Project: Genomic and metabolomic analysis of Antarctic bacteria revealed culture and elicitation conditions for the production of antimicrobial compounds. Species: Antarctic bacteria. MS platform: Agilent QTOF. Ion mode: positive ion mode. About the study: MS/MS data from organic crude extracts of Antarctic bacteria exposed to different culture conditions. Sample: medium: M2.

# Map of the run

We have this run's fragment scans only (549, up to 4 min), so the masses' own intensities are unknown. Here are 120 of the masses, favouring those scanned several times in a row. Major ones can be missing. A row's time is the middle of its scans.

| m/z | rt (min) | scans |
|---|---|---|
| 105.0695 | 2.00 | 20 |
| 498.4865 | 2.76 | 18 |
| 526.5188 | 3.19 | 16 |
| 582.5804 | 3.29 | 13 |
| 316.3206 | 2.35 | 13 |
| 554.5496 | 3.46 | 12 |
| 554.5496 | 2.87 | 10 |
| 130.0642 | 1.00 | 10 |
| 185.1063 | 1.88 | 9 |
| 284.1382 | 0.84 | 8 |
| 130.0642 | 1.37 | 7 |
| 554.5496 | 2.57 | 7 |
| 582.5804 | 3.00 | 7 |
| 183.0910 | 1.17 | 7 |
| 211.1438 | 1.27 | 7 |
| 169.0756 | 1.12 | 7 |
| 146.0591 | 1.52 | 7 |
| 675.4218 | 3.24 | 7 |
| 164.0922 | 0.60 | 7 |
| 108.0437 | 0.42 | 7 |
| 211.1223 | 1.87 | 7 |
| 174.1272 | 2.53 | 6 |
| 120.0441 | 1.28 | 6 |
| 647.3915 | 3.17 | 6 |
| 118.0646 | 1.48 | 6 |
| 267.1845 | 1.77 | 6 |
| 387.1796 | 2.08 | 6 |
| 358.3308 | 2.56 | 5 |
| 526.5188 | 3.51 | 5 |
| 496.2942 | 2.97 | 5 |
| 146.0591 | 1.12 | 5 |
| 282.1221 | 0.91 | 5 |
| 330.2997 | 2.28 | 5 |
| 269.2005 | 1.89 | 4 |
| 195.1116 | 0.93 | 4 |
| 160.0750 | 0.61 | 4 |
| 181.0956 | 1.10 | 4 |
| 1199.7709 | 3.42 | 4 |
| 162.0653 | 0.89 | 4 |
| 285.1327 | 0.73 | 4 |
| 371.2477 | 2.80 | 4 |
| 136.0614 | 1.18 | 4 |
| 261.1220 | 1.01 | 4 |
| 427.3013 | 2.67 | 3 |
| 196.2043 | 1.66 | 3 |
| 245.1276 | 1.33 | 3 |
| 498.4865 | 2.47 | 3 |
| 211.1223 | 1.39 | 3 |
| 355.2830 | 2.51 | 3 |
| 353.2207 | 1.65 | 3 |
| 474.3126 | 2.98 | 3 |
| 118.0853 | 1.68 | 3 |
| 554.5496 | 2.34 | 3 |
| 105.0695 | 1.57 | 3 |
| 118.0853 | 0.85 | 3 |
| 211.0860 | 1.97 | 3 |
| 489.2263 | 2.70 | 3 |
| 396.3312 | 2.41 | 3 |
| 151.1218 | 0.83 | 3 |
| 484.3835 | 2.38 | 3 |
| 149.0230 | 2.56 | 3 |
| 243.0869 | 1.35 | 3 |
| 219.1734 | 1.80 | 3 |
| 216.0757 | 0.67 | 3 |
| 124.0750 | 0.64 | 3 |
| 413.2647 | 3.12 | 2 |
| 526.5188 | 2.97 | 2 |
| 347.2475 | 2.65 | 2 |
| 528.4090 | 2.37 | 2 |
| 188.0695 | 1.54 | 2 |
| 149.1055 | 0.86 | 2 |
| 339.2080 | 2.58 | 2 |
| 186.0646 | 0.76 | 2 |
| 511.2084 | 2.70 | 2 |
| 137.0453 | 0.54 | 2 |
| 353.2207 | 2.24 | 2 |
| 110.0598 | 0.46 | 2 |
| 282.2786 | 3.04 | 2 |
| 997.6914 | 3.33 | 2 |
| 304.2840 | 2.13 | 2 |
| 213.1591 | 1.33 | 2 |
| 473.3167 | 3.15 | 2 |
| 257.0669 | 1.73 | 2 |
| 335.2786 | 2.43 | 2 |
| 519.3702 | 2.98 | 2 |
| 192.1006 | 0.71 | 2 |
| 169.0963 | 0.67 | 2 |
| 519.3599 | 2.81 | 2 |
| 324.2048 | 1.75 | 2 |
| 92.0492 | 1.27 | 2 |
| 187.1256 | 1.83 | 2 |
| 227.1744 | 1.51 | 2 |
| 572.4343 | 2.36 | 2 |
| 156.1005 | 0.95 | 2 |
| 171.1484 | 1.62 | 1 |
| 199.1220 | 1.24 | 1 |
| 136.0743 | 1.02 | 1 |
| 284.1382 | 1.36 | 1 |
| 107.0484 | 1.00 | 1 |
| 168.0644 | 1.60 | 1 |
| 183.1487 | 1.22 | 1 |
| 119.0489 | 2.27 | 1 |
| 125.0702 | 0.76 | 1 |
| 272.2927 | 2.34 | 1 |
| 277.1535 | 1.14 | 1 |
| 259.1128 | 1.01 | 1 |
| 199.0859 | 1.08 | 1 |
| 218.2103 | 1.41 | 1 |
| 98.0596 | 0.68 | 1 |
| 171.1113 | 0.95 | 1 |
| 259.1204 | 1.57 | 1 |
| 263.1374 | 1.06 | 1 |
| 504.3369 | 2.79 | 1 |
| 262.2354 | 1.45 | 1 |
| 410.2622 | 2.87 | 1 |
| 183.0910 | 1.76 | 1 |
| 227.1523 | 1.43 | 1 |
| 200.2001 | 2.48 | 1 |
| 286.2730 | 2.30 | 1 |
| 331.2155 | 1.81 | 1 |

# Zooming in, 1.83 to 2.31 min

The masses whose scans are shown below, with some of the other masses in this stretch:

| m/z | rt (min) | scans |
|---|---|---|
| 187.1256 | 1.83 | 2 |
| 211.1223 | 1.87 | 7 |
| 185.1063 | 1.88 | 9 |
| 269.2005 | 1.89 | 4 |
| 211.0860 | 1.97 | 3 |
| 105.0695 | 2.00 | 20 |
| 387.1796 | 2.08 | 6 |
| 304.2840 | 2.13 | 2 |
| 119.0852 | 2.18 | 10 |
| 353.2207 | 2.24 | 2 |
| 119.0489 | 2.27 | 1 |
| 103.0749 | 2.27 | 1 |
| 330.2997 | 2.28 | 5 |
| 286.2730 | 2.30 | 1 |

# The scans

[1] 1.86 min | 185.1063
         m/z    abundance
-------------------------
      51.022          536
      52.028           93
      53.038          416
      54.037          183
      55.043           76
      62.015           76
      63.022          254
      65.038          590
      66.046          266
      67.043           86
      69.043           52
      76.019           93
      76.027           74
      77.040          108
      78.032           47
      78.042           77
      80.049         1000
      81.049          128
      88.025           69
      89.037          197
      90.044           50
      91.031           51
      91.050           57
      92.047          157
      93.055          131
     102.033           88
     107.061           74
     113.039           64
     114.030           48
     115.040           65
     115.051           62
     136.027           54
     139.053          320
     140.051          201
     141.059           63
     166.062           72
Ion C12H13N2+, likely [M+H]+ of C12H12N2; structure open. Estimated probability 0.98.
Peak formulas, by exact mass: m/z 51.022 C4H3+ | m/z 53.038 C4H5+ | m/z 63.022 C5H3+ | m/z 65.038 C5H5+ | m/z 69.043 C3H5N2+ | m/z 78.032 C5H4N+ | m/z 80.049 C5H6N+ | m/z 89.037 C7H5+ (C5H8N2 lost) | m/z 102.033 C7H4N+ (C5H9N lost) | m/z 107.061 C6H7N2+ (C6H6 lost) | m/z 113.039 C9H5+ (C3H8N2 lost) | m/z 139.053 C11H7+ (CH6N2 lost)

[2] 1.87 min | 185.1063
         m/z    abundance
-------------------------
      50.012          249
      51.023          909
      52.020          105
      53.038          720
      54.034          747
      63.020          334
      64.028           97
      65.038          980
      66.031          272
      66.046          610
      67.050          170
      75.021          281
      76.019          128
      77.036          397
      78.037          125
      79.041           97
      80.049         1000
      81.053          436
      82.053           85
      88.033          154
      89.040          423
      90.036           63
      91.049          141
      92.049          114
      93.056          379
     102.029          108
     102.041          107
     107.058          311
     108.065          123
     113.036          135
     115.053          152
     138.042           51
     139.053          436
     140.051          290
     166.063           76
Ion C12H13N2+, likely [M+H]+ of C12H12N2; structure open. Estimated probability 0.97.
Peak formulas, by exact mass: m/z 51.023 C4H3+ | m/z 52.020 C3H2N+ | m/z 53.038 C4H5+ | m/z 54.034 C3H4N+ | m/z 65.038 C5H5+ | m/z 80.049 C5H6N+ | m/z 92.049 C6H6N+ (C6H7N lost) | m/z 115.053 C9H7+ (C3H6N2 lost) | m/z 139.053 C11H7+ (CH6N2 lost)

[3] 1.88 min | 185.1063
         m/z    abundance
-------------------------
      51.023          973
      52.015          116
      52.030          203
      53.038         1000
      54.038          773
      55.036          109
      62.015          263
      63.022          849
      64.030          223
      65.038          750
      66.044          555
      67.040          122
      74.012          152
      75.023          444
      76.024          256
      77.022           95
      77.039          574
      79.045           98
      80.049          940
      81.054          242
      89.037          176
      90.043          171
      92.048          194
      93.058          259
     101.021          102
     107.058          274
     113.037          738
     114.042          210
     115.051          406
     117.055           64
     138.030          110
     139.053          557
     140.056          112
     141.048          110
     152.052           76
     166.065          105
Ion C12H13N2+, likely [M+H]+ of C12H12N2; structure open. Estimated probability 0.98.
Peak formulas, by exact mass: m/z 51.023 C4H3+ | m/z 53.038 C4H5+ | m/z 63.022 C5H3+ | m/z 65.038 C5H5+ | m/z 77.039 C6H5+ | m/z 80.049 C5H6N+ | m/z 89.037 C7H5+ (C5H8N2 lost) | m/z 92.048 C6H6N+ (C6H7N lost) | m/z 113.037 C9H5+ (C3H8N2 lost) | m/z 139.053 C11H7+ (CH6N2 lost)

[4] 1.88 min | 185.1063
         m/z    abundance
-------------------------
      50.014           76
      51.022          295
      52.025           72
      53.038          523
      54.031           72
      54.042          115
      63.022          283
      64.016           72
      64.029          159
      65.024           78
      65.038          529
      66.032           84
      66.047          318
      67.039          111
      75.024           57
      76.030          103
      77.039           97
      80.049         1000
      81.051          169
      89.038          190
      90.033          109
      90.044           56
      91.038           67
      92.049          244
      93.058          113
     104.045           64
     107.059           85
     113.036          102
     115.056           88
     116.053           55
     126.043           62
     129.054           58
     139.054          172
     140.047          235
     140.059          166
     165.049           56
Ion C12H13N2+, likely [M+H]+ of C12H12N2; structure open. Estimated probability 0.98.
Peak formulas, by exact mass: m/z 51.022 C4H3+ | m/z 53.038 C4H5+ | m/z 63.022 C5H3+ | m/z 65.038 C5H5+ | m/z 77.039 C6H5+ | m/z 80.049 C5H6N+ | m/z 89.038 C7H5+ (C5H8N2 lost) | m/z 90.033 C6H4N+ (C6H9N lost) | m/z 92.049 C6H6N+ (C6H7N lost) | m/z 107.059 C6H7N2+ (C6H6 lost) | m/z 139.054 C11H7+ (CH6N2 lost) | m/z 140.047 C10H6N+ (C2H7N lost)

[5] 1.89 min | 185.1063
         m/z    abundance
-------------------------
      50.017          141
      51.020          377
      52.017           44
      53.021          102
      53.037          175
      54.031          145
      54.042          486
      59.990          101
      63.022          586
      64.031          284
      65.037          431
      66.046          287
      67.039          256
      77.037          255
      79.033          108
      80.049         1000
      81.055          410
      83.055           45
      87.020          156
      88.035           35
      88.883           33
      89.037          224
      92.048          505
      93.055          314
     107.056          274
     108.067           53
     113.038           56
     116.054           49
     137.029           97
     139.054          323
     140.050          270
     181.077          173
Ion C12H13N2+, likely [M+H]+ of C12H12N2; structure open. Estimated probability 0.97.
Peak formulas, by exact mass: m/z 52.017 C3H2N+ | m/z 53.037 C4H5+ | m/z 63.022 C5H3+ | m/z 65.037 C5H5+ | m/z 77.037 C6H5+ | m/z 80.049 C5H6N+ | m/z 89.037 C7H5+ (C5H8N2 lost) | m/z 92.048 C6H6N+ (C6H7N lost) | m/z 113.038 C9H5+ (C3H8N2 lost) | m/z 139.054 C11H7+ (CH6N2 lost) | m/z 140.050 C10H6N+ (C2H7N lost)

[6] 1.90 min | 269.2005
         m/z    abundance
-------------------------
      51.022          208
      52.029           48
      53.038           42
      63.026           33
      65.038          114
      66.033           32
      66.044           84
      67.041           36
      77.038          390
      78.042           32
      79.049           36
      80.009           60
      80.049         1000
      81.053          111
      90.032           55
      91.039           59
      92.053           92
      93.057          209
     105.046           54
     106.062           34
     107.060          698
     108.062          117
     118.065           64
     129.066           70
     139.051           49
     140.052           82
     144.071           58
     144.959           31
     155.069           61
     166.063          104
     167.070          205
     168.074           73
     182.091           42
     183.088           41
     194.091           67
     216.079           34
[M+H]+ of C18H24N2, probably 6PPD, CC(C)CC(C)Nc1ccc(Nc2ccccc2)cc1. Estimated probability 0.86.
Possible structures for C18H24N2 [M+H]+ (probability): 86% 6PPD, CC(C)CC(C)Nc1ccc(Nc2ccccc2)cc1 | 4% 4-N-hexan-2-yl-1-N-phenylbenzene-1,4-diamine, CCCCC(C)Nc1ccc(Nc2ccccc2)cc1 | 10% something else
Peak formulas, by exact mass: m/z 51.022 C4H3+ | m/z 53.038 C4H5+ | m/z 65.038 C5H5+ | m/z 77.038 C6H5+ phenyl | m/z 80.049 C5H6N+ | m/z 90.032 C6H4N+ | m/z 107.060 C6H7N2+ | m/z 118.065 C8H8N+

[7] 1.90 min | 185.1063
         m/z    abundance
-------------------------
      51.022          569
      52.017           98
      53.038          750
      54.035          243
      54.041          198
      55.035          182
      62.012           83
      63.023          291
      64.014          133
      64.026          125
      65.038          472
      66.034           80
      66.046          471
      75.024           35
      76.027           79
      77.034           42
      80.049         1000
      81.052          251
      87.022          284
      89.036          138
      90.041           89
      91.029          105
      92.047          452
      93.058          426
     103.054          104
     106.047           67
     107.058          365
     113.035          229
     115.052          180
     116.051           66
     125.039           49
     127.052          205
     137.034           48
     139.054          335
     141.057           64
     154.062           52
Ion C12H13N2+, likely [M+H]+ of C12H12N2; structure open. Estimated probability 0.97.
Peak formulas, by exact mass: m/z 51.022 C4H3+ | m/z 52.017 C3H2N+ | m/z 53.038 C4H5+ | m/z 54.035 C3H4N+ | m/z 63.023 C5H3+ | m/z 65.038 C5H5+ | m/z 66.034 C4H4N+ | m/z 80.049 C5H6N+ | m/z 91.029 C5H3N2+ (C7H10 lost) | m/z 103.054 C8H7+ (C4H6N2 lost) | m/z 139.054 C11H7+ (CH6N2 lost)

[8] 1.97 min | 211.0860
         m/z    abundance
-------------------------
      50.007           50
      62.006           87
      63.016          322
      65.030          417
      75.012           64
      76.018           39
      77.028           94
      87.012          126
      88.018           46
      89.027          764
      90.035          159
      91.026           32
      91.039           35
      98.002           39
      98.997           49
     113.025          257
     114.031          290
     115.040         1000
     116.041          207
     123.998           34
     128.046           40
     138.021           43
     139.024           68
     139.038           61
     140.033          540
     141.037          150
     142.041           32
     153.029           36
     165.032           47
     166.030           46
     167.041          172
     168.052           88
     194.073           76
Tentative composition C13H11N2O+. A better scan would help confirm this. Some main peaks are unassigned, so the spectrum may be mixed.

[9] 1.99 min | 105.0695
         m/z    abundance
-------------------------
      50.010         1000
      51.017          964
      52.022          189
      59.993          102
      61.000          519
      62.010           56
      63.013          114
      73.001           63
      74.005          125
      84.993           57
Ion formula C8H9+; adduct and structure open. Some main peaks are unassigned, so the spectrum may be mixed.

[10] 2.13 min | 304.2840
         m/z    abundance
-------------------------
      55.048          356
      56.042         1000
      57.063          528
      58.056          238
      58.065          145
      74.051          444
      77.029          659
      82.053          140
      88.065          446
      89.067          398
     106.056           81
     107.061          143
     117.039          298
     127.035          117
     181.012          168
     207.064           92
Tentative composition C17H38NO3+. This ion alone may not settle the call. Some main peaks are unassigned, so the spectrum may be mixed.

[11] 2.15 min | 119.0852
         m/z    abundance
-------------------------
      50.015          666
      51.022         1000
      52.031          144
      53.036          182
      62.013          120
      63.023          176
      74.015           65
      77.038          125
Ion formula C9H11+; adduct and structure open. Estimated probability 1.00.
Peak formulas, by exact mass: m/z 51.022 C4H3+ (C5H8 lost) | m/z 63.023 C5H3+ (C4H8 lost) | m/z 77.038 C6H5+ (C3H6 lost)

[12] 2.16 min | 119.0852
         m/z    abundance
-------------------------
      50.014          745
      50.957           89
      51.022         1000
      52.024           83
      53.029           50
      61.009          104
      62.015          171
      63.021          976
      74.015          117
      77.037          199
Ion formula C9H11+; adduct and structure open. Estimated probability 1.00.
Peak formulas, by exact mass: m/z 51.022 C4H3+ (C5H8 lost) | m/z 63.021 C5H3+ (C4H8 lost) | m/z 77.037 C6H5+ (C3H6 lost)

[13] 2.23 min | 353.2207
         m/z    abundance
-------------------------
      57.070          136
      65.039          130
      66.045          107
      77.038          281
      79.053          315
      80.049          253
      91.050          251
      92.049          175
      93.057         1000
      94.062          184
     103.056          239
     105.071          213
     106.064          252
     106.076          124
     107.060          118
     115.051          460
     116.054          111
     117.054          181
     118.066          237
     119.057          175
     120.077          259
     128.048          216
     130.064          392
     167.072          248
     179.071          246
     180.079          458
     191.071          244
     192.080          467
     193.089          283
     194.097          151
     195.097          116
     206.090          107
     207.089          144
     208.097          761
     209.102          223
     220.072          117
Tentative composition C22H29N2O2+. A better scan would help confirm this. Estimated probability 0.74.
Peak formulas, by exact mass: m/z 57.070 C4H9+ | m/z 65.039 C5H5+ | m/z 77.038 C6H5+ | m/z 79.053 C6H7+ | m/z 80.049 C5H6N+ | m/z 91.050 C2H7N2O2+ | m/z 92.049 C6H6N+ | m/z 105.071 C8H9+ | m/z 106.064 C7H8N+ | m/z 107.060 C6H7N2+ | m/z 115.051 C4H7N2O2+ | m/z 128.048 C9H6N+ | m/z 130.064 C9H8N+ | m/z 180.079 C13H10N+ | m/z 192.080 C14H10N+ | m/z 194.097 C14H12N+ | m/z 207.089 C14H11N2+

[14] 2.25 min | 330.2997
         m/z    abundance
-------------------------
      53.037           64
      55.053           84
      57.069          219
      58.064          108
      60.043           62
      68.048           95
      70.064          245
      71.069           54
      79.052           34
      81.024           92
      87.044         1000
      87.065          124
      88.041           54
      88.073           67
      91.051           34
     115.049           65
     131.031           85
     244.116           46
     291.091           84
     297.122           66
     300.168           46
Tentative composition C19H40NO3+. Estimated probability 0.84.
Peak formulas, by exact mass: m/z 53.037 C4H5+ | m/z 55.053 C4H7+ | m/z 57.069 C4H9+ | m/z 87.044 C4H7O2+

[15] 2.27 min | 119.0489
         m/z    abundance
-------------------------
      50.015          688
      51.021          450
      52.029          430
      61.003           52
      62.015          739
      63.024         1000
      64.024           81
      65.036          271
Ion formula C8H7O+; adduct and structure open. Estimated probability 1.00.
Peak formulas, by exact mass: m/z 63.024 C5H3+ (C3H4O lost)

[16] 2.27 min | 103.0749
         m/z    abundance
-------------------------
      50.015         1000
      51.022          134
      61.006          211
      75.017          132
Ion C5H11O2+, likely [M+H]+ of C5H10O2; structure open.

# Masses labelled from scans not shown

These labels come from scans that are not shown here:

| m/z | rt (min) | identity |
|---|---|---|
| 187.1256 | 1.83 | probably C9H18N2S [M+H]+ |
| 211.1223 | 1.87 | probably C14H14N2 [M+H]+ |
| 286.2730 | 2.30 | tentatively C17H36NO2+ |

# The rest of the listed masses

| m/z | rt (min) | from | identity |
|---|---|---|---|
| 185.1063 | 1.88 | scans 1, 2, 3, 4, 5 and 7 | probably C12H12N2 [M+H]+ |
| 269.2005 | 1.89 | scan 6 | likely 6PPD, C18H24N2 [M+H]+, usually a lab contaminant |
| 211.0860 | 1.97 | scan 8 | tentatively C13H11N2O+ (the spectrum may be mixed) |
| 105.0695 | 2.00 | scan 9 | probably C8H9+ (the spectrum may be mixed) |
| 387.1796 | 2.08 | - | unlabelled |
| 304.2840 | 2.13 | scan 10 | tentatively C17H38NO3+ (the spectrum may be mixed) |
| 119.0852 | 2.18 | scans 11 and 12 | C9H11+ |
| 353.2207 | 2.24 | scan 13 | tentatively C22H29N2O2+ |
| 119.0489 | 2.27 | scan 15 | C8H7O+ |
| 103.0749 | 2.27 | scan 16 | probably C5H10O2 [M+H]+ |
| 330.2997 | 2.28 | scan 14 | tentatively C19H40NO3+ |